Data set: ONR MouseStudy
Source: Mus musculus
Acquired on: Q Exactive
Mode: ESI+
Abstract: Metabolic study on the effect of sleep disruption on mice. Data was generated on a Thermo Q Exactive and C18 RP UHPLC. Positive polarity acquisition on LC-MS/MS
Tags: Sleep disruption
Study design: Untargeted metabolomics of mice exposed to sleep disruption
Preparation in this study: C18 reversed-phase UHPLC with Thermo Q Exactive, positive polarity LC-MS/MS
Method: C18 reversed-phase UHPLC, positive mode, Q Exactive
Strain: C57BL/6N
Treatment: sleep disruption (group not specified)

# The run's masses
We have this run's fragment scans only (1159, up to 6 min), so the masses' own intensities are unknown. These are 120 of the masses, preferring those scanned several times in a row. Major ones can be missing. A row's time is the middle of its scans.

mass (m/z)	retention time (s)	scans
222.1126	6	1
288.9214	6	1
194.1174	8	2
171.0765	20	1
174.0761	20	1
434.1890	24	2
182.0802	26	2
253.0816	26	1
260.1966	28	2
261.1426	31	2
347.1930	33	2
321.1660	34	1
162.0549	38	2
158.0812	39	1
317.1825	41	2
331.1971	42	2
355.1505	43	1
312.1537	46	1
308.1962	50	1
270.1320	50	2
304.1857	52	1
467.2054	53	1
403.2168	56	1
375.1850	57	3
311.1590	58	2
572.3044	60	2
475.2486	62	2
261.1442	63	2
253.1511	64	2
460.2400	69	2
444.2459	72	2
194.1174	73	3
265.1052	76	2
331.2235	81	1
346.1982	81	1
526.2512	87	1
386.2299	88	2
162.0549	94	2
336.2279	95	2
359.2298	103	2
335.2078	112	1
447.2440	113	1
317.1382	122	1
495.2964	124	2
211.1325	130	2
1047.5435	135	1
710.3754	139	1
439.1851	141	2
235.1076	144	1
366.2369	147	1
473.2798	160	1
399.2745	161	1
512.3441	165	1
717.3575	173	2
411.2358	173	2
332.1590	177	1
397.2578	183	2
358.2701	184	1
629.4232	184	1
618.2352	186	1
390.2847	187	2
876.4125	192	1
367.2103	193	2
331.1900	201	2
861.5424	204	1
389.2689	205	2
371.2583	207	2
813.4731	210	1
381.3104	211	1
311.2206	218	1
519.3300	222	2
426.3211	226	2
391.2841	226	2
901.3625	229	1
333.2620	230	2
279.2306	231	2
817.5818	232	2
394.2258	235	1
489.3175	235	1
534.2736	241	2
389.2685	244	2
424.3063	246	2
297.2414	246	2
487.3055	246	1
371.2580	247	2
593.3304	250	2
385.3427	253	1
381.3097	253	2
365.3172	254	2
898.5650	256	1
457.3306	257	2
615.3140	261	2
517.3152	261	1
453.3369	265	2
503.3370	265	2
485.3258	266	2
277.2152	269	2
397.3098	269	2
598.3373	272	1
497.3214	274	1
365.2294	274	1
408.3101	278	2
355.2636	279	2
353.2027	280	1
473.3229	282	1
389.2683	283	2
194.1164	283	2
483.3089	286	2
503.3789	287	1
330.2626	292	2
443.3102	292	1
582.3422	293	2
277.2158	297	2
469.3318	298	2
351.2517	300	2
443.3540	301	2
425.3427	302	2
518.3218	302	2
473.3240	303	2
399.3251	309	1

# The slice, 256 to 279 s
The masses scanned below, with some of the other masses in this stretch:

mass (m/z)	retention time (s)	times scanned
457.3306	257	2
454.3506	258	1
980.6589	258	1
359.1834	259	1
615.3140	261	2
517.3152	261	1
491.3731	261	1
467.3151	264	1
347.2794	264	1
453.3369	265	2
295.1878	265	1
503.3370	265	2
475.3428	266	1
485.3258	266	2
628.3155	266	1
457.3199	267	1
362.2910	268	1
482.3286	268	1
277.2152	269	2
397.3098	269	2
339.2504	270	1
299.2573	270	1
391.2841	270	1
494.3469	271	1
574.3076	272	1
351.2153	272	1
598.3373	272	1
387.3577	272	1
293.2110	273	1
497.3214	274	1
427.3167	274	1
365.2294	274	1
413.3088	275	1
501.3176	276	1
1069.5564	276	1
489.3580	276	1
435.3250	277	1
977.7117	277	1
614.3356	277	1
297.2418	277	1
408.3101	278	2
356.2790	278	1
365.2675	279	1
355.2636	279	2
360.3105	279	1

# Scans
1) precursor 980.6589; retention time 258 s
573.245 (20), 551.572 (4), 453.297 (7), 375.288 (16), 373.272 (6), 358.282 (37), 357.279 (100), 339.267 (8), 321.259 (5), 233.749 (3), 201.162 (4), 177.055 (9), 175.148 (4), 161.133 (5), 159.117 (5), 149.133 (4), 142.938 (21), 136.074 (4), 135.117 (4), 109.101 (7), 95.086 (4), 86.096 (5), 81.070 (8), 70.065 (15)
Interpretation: Fragments with one fitting formula: 161.133 C12H17+, 159.117 C12H15+, 109.101 C8H13+, 86.096 C5H12N+, 81.070 C6H9+, 70.065 C4H8N+. No formula scored well. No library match.

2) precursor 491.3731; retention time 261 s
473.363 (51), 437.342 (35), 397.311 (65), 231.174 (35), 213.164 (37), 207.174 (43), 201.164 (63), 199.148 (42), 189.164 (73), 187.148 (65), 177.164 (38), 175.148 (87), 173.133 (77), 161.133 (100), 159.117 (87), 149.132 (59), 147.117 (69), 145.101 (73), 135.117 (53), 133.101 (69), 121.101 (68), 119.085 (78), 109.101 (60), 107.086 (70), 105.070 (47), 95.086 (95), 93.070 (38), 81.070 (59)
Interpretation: The ion is C30H51O5+.
Assigned peaks:
  m/z 473.363 C30H49O4+
  m/z 437.342 C30H45O2+
  m/z 397.311 C27H41O2+
  m/z 231.174 C16H23O+
  m/z 213.164 C16H21+
  m/z 207.174 C14H23O+
  m/z 201.164 C15H21+
  m/z 199.148 C15H19+
  m/z 189.164 C14H21+
  m/z 187.148 C14H19+
  m/z 177.164 C13H21+
  m/z 175.148 C13H19+
  m/z 173.133 C13H17+
  m/z 161.133 C12H17+
  m/z 159.117 C12H15+
  m/z 149.132 C11H17+
  m/z 147.117 C11H15+
  m/z 145.101 C11H13+
  m/z 135.117 C10H15+
  m/z 133.101 C10H13+
  m/z 121.101 C9H13+
  m/z 119.085 C9H11+
  m/z 109.101 C8H13+
  m/z 107.086 C8H11+
  m/z 105.070 C8H9+
  m/z 95.086 C7H11+
  m/z 93.070 C7H9+
  m/z 81.070 C6H9+

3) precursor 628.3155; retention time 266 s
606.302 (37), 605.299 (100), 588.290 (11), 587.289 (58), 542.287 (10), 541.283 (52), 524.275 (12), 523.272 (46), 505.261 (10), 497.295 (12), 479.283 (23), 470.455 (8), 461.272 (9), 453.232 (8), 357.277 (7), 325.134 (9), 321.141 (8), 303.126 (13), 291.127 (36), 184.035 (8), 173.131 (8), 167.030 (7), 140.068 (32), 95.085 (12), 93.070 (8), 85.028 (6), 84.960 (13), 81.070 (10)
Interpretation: Fragments with one fitting formula: 95.085 C7H11+, 93.070 C7H9+, 85.028 C4H5O2+, 81.070 C6H9+. No formula scored well. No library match.

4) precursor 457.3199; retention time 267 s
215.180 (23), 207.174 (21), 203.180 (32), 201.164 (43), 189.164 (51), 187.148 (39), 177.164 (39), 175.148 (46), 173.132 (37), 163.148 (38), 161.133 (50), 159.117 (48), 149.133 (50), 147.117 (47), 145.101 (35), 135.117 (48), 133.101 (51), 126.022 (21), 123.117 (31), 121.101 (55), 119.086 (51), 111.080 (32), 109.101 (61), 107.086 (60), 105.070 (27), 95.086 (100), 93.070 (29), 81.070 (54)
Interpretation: Formula C31H40N2O ([M+H]+), rings plus double bonds: 13. No structure assigned.
Assigned peaks:
  m/z 215.180 C16H23+
  m/z 207.174 C14H23O+
  m/z 203.180 C15H23+
  m/z 201.164 C15H21+
  m/z 189.164 C14H21+
  m/z 187.148 C14H19+
  m/z 177.164 C13H21+
  m/z 175.148 C13H19+
  m/z 173.132 C13H17+
  m/z 163.148 C12H19+
  m/z 161.133 C12H17+
  m/z 159.117 C12H15+
  m/z 149.133 C11H17+
  m/z 147.117 C11H15+
  m/z 145.101 C11H13+
  m/z 135.117 C10H15+
  m/z 133.101 C10H13+
  m/z 123.117 C9H15+
  m/z 121.101 C9H13+
  m/z 119.086 C9H11+
  m/z 111.080 C7H11O+
  m/z 109.101 C8H13+
  m/z 107.086 C8H11+
  m/z 105.070 C8H9+
  m/z 95.086 C7H11+
  m/z 93.070 C7H9+
  m/z 81.070 C6H9+

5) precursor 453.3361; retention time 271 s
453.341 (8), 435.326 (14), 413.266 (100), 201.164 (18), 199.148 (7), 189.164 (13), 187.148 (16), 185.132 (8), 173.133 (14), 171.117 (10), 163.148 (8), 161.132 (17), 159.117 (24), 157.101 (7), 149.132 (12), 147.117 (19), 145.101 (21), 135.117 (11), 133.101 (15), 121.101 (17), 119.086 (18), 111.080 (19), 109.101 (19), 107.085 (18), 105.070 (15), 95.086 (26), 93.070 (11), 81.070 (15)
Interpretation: The ion is C30H45O3+.
Assigned peaks:
  m/z 453.341 precursor
  m/z 435.326 C30H43O2+
  m/z 201.164 C15H21+
  m/z 199.148 C15H19+
  m/z 189.164 C14H21+
  m/z 187.148 C14H19+
  m/z 185.132 C14H17+
  m/z 173.133 C13H17+
  m/z 171.117 C13H15+
  m/z 163.148 C12H19+
  m/z 161.132 C12H17+
  m/z 159.117 C12H15+
  m/z 157.101 C12H13+
  m/z 149.132 C11H17+
  m/z 147.117 C11H15+
  m/z 145.101 C11H13+
  m/z 135.117 C10H15+
  m/z 133.101 C10H13+
  m/z 121.101 C9H13+
  m/z 119.086 C9H11+
  m/z 111.080 C7H11O+
  m/z 109.101 C8H13+
  m/z 107.085 C8H11+
  m/z 105.070 C8H9+
  m/z 95.086 C7H11+
  m/z 93.070 C7H9+
  m/z 81.070 C6H9+

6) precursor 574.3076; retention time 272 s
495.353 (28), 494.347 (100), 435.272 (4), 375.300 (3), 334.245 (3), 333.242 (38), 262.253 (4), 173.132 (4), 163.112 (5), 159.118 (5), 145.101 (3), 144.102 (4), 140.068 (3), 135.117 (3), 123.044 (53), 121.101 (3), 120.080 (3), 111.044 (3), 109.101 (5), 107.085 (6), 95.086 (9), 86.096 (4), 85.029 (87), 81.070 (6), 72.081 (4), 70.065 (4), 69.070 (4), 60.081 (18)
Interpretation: Likely formula C28H47NO9S ([M+H]+, ion C28H48NO9S+).
Assigned peaks:
  m/z 494.347 C28H48NO6+
  m/z 333.242 C21H33O3+
  m/z 163.112 C11H15O+
  m/z 159.118 C12H15+
  m/z 123.044 C7H7O2+
  m/z 109.101 C8H13+
  m/z 107.085 C8H11+
  m/z 95.086 C7H11+
  m/z 86.096 C5H12N+
  m/z 85.029 C4H5O2+
  m/z 81.070 C6H9+
  m/z 70.065 C4H8N+
  m/z 60.081 C3H10N+
Chance of each structure for C28H47NO9S [M+H]+:
  C[N+](C)(C)CC(CC(=O)[O-])OC(=O)CCCCCCCCCCCCCCc1cc(O)cc(OS(=O)(=O)O)c1 (in silico) 0.22
  other 0.78

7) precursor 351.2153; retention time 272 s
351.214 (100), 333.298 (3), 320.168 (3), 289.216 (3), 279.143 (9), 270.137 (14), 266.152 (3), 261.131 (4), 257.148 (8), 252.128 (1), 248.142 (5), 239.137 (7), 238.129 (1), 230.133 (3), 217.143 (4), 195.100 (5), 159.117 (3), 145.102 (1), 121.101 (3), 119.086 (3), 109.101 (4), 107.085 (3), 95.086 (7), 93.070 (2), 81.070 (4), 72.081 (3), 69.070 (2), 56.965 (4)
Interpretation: Fragments with one fitting formula: 159.117 C12H15+, 145.102 C11H13+, 121.101 C9H13+, 119.086 C9H11+, 109.101 C8H13+, 107.085 C8H11+, 95.086 C7H11+, 93.070 C7H9+, 81.070 C6H9+, 72.081 C4H10N+, 69.070 C5H9+. No formula scored well. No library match.

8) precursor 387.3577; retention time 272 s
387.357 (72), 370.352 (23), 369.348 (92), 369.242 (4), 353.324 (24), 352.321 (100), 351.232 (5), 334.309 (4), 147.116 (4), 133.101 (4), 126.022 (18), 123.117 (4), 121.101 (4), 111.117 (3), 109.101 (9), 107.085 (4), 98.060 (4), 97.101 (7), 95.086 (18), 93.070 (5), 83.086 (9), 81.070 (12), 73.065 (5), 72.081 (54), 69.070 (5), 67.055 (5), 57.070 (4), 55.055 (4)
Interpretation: Likely formula C22H46N2O3 ([M+H]+, ion C22H47N2O3+).
Assigned peaks:
  m/z 387.357 precursor
  m/z 369.348 C22H45N2O2+
  m/z 352.321 C22H42NO2+
  m/z 123.117 C9H15+
  m/z 121.101 C9H13+
  m/z 109.101 C8H13+
  m/z 107.085 C8H11+
  m/z 98.060 C5H8NO+
  m/z 97.101 C7H13+
  m/z 95.086 C7H11+
  m/z 93.070 C7H9+
  m/z 83.086 C6H11+
  m/z 81.070 C6H9+
  m/z 73.065 C4H9O+
  m/z 72.081 C4H10N+
  m/z 69.070 C5H9+
  m/z 67.055 C5H7+
Chance of each structure for C22H46N2O3 [M+H]+:
  CCCCCCCCC(O)C(O)CCCCCCCC(=O)NCCCCN (in silico) 0.11
  other 0.89

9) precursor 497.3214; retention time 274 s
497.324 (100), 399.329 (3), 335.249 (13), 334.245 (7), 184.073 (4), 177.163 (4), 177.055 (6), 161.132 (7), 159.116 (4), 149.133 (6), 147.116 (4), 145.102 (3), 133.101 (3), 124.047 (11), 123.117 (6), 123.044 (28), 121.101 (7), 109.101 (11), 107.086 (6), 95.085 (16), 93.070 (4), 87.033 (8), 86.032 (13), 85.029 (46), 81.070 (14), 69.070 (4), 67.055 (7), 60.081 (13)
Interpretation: Best ion formula, uncertain: C29H46NaO5+. A better scan would help confirm this.
Assigned peaks:
  m/z 497.324 precursor
  m/z 177.163 C13H21+
  m/z 177.055 C10H9O3+
  m/z 161.132 C12H17+
  m/z 159.116 C12H15+
  m/z 149.133 C11H17+
  m/z 147.116 C11H15+
  m/z 145.102 C11H13+
  m/z 133.101 C10H13+
  m/z 123.117 C9H15+
  m/z 123.044 C7H7O2+
  m/z 121.101 C9H13+
  m/z 109.101 C8H13+
  m/z 107.086 C8H11+
  m/z 95.085 C7H11+
  m/z 93.070 C7H9+
  m/z 85.029 C4H5O2+
  m/z 81.070 C6H9+
  m/z 69.070 C5H9+
  m/z 67.055 C5H7+

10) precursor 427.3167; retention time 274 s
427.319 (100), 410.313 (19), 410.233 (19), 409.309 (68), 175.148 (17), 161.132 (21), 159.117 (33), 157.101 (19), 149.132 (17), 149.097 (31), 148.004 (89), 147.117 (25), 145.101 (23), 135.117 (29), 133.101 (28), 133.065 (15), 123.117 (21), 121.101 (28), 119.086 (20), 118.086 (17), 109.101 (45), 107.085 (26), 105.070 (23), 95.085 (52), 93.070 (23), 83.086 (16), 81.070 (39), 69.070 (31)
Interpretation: Likely formula C26H44O3 ([M+Na]+, ion C26H44NaO3+).
Assigned peaks:
  m/z 427.319 precursor
  m/z 409.309 C26H42NaO2+
  m/z 175.148 C13H19+
  m/z 161.132 C12H17+
  m/z 159.117 C12H15+
  m/z 157.101 C12H13+
  m/z 149.132 C11H17+
  m/z 149.097 C10H13O+
  m/z 147.117 C11H15+
  m/z 145.101 C11H13+
  m/z 135.117 C10H15+
  m/z 133.101 C10H13+
  m/z 133.065 C9H9O+
  m/z 123.117 C9H15+
  m/z 121.101 C9H13+
  m/z 119.086 C9H11+
  m/z 109.101 C8H13+
  m/z 107.085 C8H11+
  m/z 105.070 C8H9+
  m/z 95.085 C7H11+
  m/z 93.070 C7H9+
  m/z 83.086 C6H11+
  m/z 81.070 C6H9+
  m/z 69.070 C5H9+
Chance of each structure for C26H44O3 [M+Na]+:
  CC(CCCC(C)(C)O)C1CCC2C(=CC=C3CC(O)CC(O)C3)CCCC21C 0.31
  CC(C)CCC(C)C1CCC2C3C(CCC12C)C1(C)CCC(O)CC1(O)C3C=O 0.05
  other 0.64

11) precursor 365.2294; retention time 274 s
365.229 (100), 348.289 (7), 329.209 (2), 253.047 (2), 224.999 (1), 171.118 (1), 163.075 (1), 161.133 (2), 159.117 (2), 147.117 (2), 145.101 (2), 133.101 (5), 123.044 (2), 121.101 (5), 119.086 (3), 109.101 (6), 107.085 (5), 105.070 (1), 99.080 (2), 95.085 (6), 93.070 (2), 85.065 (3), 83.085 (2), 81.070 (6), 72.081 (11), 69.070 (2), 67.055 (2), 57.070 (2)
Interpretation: Best ion formula, uncertain: C19H34NaO5+. This ion alone may not settle the call.
Assigned peaks:
  m/z 365.229 precursor
  m/z 163.075 C10H11O2+
  m/z 161.133 C12H17+
  m/z 159.117 C12H15+
  m/z 147.117 C11H15+
  m/z 145.101 C11H13+
  m/z 133.101 C10H13+
  m/z 123.044 C7H7O2+
  m/z 121.101 C9H13+
  m/z 119.086 C9H11+
  m/z 109.101 C8H13+
  m/z 107.085 C8H11+
  m/z 105.070 C8H9+
  m/z 99.080 C6H11O+
  m/z 95.085 C7H11+
  m/z 93.070 C7H9+
  m/z 85.065 C5H9O+
  m/z 83.085 C6H11+
  m/z 81.070 C6H9+
  m/z 69.070 C5H9+
  m/z 67.055 C5H7+
  m/z 57.070 C4H9+

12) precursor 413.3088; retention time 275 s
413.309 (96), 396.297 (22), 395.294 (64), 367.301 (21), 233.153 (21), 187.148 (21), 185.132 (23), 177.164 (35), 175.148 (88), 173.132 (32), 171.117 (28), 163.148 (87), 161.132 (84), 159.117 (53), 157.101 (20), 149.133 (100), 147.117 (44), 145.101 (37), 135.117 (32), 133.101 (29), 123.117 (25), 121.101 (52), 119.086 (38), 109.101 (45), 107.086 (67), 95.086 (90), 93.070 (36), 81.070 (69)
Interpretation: Best ion formula, uncertain: C23H42NO5+. What was isolated is the M+1 isotope of that ion.

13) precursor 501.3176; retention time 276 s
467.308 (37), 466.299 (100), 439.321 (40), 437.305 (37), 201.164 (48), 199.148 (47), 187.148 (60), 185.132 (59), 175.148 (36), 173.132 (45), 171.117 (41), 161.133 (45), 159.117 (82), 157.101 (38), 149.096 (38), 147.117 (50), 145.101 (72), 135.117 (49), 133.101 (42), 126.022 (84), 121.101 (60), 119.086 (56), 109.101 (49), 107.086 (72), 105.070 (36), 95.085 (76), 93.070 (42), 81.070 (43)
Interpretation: The ion is C30H45O6+. A better scan would help confirm this.
Assigned peaks:
  m/z 439.321 C29H43O3+
  m/z 437.305 C29H41O3+
  m/z 201.164 C15H21+
  m/z 199.148 C15H19+
  m/z 187.148 C14H19+
  m/z 185.132 C14H17+
  m/z 175.148 C13H19+
  m/z 173.132 C13H17+
  m/z 171.117 C13H15+
  m/z 161.133 C12H17+
  m/z 159.117 C12H15+
  m/z 157.101 C12H13+
  m/z 149.096 C10H13O+
  m/z 147.117 C11H15+
  m/z 145.101 C11H13+
  m/z 135.117 C10H15+
  m/z 133.101 C10H13+
  m/z 121.101 C9H13+
  m/z 119.086 C9H11+
  m/z 109.101 C8H13+
  m/z 107.086 C8H11+
  m/z 105.070 C8H9+
  m/z 95.085 C7H11+
  m/z 93.070 C7H9+
  m/z 81.070 C6H9+

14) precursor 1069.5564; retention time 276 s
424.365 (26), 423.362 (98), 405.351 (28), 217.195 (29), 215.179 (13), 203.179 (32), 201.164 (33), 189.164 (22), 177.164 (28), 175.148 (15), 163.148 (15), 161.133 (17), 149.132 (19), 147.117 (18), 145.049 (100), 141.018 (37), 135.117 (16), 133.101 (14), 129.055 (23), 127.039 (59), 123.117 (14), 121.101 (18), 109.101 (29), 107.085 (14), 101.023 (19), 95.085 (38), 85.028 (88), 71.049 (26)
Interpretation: [M+H]+ of C54H84O21; probably Soyasaponin bg, CC1=C(O)C(=O)CC(OC2CC(C)(C)CC3C4=CCC5C6(C)CCC(OC7OC(C(=O)O)C(O)C(O)C7OC7OC(CO)C(O)C(O)C7OC7OC(C)C(O)C(O)C7O)C(C)(CO)C6CCC5(C)C4(C)CCC23C)O1 or a near isomer.
Assigned peaks:
  m/z 423.362 C30H47O+
  m/z 405.351 C30H45+
  m/z 217.195 C16H25+
  m/z 215.179 C16H23+
  m/z 203.179 C15H23+
  m/z 201.164 C15H21+
  m/z 189.164 C14H21+
  m/z 177.164 C13H21+
  m/z 175.148 C13H19+
  m/z 163.148 C12H19+
  m/z 161.133 C12H17+
  m/z 149.132 C11H17+
  m/z 147.117 C11H15+
  m/z 145.049 C6H9O4+
  m/z 141.018 C6H5O4+
  m/z 135.117 C10H15+
  m/z 133.101 C10H13+
  m/z 129.055 C6H9O3+
  m/z 127.039 C6H7O3+
  m/z 123.117 C9H15+
  m/z 121.101 C9H13+
  m/z 109.101 C8H13+
  m/z 107.085 C8H11+
  m/z 101.023 C4H5O3+
  m/z 95.085 C7H11+
  m/z 85.028 C4H5O2+
  m/z 71.049 C4H7O+
Chance of each structure:
  Soyasaponin bg, CC1=C(O)C(=O)CC(OC2CC(C)(C)CC3C4=CCC5C6(C)CCC(OC7OC(C(=O)O)C(O)C(O)C7OC7OC(CO)C(O)C(O)C7OC7OC(C)C(O)C(O)C7O)C(C)(CO)C6CCC5(C)C4(C)CCC23C)O1 as [M+H]+ 0.21
  Primulic acid, CC1OC(OC2C(OC3CCC4(C)C(CCC5(C)C4CC=C4C6CC(C)(C)CCC6(CO)C(O)CC45C)C3(C)C)OC(C(=O)O)C(OC3OC(COC4OC(CO)C(O)C(O)C4O)C(O)C(O)C3O)C2O)C(O)C(O)C1O as [M+H-2H2O]+ 0.03
  other 0.76

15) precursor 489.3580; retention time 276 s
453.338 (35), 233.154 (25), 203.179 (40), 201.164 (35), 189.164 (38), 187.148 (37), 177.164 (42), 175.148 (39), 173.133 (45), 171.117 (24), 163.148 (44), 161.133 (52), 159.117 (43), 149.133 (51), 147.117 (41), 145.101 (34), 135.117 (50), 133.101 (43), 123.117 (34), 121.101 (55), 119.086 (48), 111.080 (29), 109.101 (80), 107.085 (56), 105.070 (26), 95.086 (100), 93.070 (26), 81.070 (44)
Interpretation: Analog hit: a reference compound | CC(=CCCC(C)C1CCC2(C)C3=CCC4C(C)(C)C(=O)CCC4(C)C3CCC12C)C(=O)O | [M+H]+ | delta +34.0055 | +H2O2. 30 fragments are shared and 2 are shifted. Likely C30H48O5, observed as [M+H]+. Suggests two hydroxyls across a double bond. The formula is firmer than the structure.
Assigned peaks:
  m/z 233.154 C15H21O2+
  m/z 203.179 C15H23+
  m/z 201.164 C15H21+
  m/z 189.164 C14H21+
  m/z 187.148 C14H19+
  m/z 175.148 C13H19+
  m/z 173.133 C13H17+
  m/z 171.117 C13H15+
  m/z 163.148 C12H19+
  m/z 161.133 C12H17+
  m/z 159.117 C12H15+
  m/z 149.133 C11H17+
  m/z 147.117 C11H15+
  m/z 145.101 C11H13+
  m/z 135.117 C10H15+
  m/z 133.101 C10H13+
  m/z 123.117 C9H15+
  m/z 121.101 C9H13+
  m/z 119.086 C9H11+
  m/z 111.080 C7H11O+
  m/z 109.101 C8H13+
  m/z 107.085 C8H11+
  m/z 105.070 C8H9+
  m/z 95.086 C7H11+
  m/z 93.070 C7H9+
  m/z 81.070 C6H9+

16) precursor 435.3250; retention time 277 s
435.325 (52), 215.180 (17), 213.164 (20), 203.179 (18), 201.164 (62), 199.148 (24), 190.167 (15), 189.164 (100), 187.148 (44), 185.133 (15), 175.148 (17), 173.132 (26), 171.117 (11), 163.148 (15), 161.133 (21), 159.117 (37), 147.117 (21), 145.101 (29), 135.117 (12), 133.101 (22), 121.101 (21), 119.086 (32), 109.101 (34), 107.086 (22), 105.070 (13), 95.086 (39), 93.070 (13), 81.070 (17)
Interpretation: The ion is C30H43O2+.
Assigned peaks:
  m/z 435.325 precursor
  m/z 215.180 C16H23+
  m/z 213.164 C16H21+
  m/z 203.179 C15H23+
  m/z 201.164 C15H21+
  m/z 199.148 C15H19+
  m/z 189.164 C14H21+
  m/z 187.148 C14H19+
  m/z 185.133 C14H17+
  m/z 175.148 C13H19+
  m/z 173.132 C13H17+
  m/z 171.117 C13H15+
  m/z 163.148 C12H19+
  m/z 161.133 C12H17+
  m/z 159.117 C12H15+
  m/z 147.117 C11H15+
  m/z 145.101 C11H13+
  m/z 135.117 C10H15+
  m/z 133.101 C10H13+
  m/z 121.101 C9H13+
  m/z 119.086 C9H11+
  m/z 109.101 C8H13+
  m/z 107.086 C8H11+
  m/z 105.070 C8H9+
  m/z 95.086 C7H11+
  m/z 93.070 C7H9+
  m/z 81.070 C6H9+

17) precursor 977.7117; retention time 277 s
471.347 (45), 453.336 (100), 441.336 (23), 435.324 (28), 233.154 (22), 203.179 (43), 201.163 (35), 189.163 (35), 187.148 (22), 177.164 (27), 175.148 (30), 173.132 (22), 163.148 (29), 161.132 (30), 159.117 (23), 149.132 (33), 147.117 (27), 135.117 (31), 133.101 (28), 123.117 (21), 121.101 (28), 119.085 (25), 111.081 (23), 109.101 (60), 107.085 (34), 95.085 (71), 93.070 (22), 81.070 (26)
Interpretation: Elutes with scan 15, and the two masses fit one molecule, C30H48O5, as [M+H]+ there and [2M+H]+ here. The ion is then C60H97O10+.
Assigned peaks:
  m/z 471.347 C30H47O4+
  m/z 453.336 C30H45O3+
  m/z 441.336 C29H45O3+
  m/z 435.324 C30H43O2+
  m/z 233.154 C15H21O2+
  m/z 203.179 C15H23+
  m/z 201.163 C15H21+
  m/z 189.163 C14H21+
  m/z 187.148 C14H19+
  m/z 177.164 C13H21+
  m/z 175.148 C13H19+
  m/z 173.132 C13H17+
  m/z 163.148 C12H19+
  m/z 161.132 C12H17+
  m/z 159.117 C12H15+
  m/z 149.132 C11H17+
  m/z 147.117 C11H15+
  m/z 135.117 C10H15+
  m/z 133.101 C10H13+
  m/z 123.117 C9H15+
  m/z 121.101 C9H13+
  m/z 119.085 C9H11+
  m/z 111.081 C7H11O+
  m/z 109.101 C8H13+
  m/z 107.085 C8H11+
  m/z 95.085 C7H11+
  m/z 93.070 C7H9+
  m/z 81.070 C6H9+

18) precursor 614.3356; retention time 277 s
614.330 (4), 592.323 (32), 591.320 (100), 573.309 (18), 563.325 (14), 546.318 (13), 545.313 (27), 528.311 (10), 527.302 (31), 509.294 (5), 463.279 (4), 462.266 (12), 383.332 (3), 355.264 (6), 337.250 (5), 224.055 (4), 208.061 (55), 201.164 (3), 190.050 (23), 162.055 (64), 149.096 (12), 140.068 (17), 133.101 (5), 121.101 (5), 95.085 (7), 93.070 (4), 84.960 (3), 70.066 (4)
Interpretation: Fragments with one fitting formula: 121.101 C9H13+, 95.085 C7H11+. No formula scored well. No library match.

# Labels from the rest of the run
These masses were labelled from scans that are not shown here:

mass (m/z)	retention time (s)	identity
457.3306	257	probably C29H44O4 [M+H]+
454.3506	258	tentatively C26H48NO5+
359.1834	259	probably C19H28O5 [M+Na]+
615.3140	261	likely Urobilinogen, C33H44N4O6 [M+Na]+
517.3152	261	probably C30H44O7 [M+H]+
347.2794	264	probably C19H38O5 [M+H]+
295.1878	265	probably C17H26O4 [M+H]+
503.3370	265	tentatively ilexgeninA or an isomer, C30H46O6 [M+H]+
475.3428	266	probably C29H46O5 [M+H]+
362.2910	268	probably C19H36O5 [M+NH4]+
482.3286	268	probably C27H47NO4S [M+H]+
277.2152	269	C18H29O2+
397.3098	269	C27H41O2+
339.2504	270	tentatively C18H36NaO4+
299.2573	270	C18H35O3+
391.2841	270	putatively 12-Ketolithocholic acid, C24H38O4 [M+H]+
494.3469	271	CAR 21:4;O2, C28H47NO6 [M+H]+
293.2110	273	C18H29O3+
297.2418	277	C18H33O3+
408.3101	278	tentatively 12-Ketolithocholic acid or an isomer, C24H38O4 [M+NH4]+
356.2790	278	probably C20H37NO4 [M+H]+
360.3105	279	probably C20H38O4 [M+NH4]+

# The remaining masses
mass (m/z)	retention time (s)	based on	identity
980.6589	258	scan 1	no label
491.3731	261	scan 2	C30H51O5+
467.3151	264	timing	probably [M+H-2H2O]+ of the molecule that gives 503.3370 (tentatively ilexgeninA or an isomer)
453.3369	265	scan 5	C30H45O3+
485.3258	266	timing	probably [M+H-H2O]+ of the molecule that gives 503.3370 (tentatively ilexgeninA or an isomer)
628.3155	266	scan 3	no label
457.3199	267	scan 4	probably C31H40N2O [M+H]+
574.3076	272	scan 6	probably C28H47NO9S [M+H]+
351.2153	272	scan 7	no label
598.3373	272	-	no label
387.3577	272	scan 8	probably C22H46N2O3 [M+H]+
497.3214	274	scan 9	tentatively C29H46NaO5+
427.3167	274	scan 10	probably C26H44O3 [M+Na]+
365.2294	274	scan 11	tentatively C19H34NaO5+
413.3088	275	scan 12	perhaps an isotope peak of C23H42NO5+
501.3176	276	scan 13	probably C30H45O6+
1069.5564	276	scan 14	likely Soyasaponin bg or an isomer, C54H84O21 [M+H]+
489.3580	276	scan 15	probably C30H48O5 [M+H]+
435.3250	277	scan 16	C30H43O2+
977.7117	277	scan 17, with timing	probably [2M+H]+ of the molecule that gives 489.3580 (C30H48O5)
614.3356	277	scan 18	no label
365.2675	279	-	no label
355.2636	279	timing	probably [M+H-2H2O]+ of the molecule that gives 408.3101 (tentatively 12-Ketolithocholic acid or an isomer)

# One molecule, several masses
- At 265 s, 3 masses probably come from one molecule, tentatively ilexgeninA or an isomer (C30H46O6): 503.3370 [M+H]+, 485.3258 [M+H-H2O]+ and 467.3151 [M+H-2H2O]+.
- At 276 s, 2 masses probably come from one molecule, C30H48O5: 489.3580 [M+H]+ and 977.7117 [2M+H]+.
- At 278 s, 2 masses probably come from one molecule, tentatively 12-Ketolithocholic acid or an isomer (C24H38O4): 408.3101 [M+NH4]+ and 355.2636 [M+H-2H2O]+.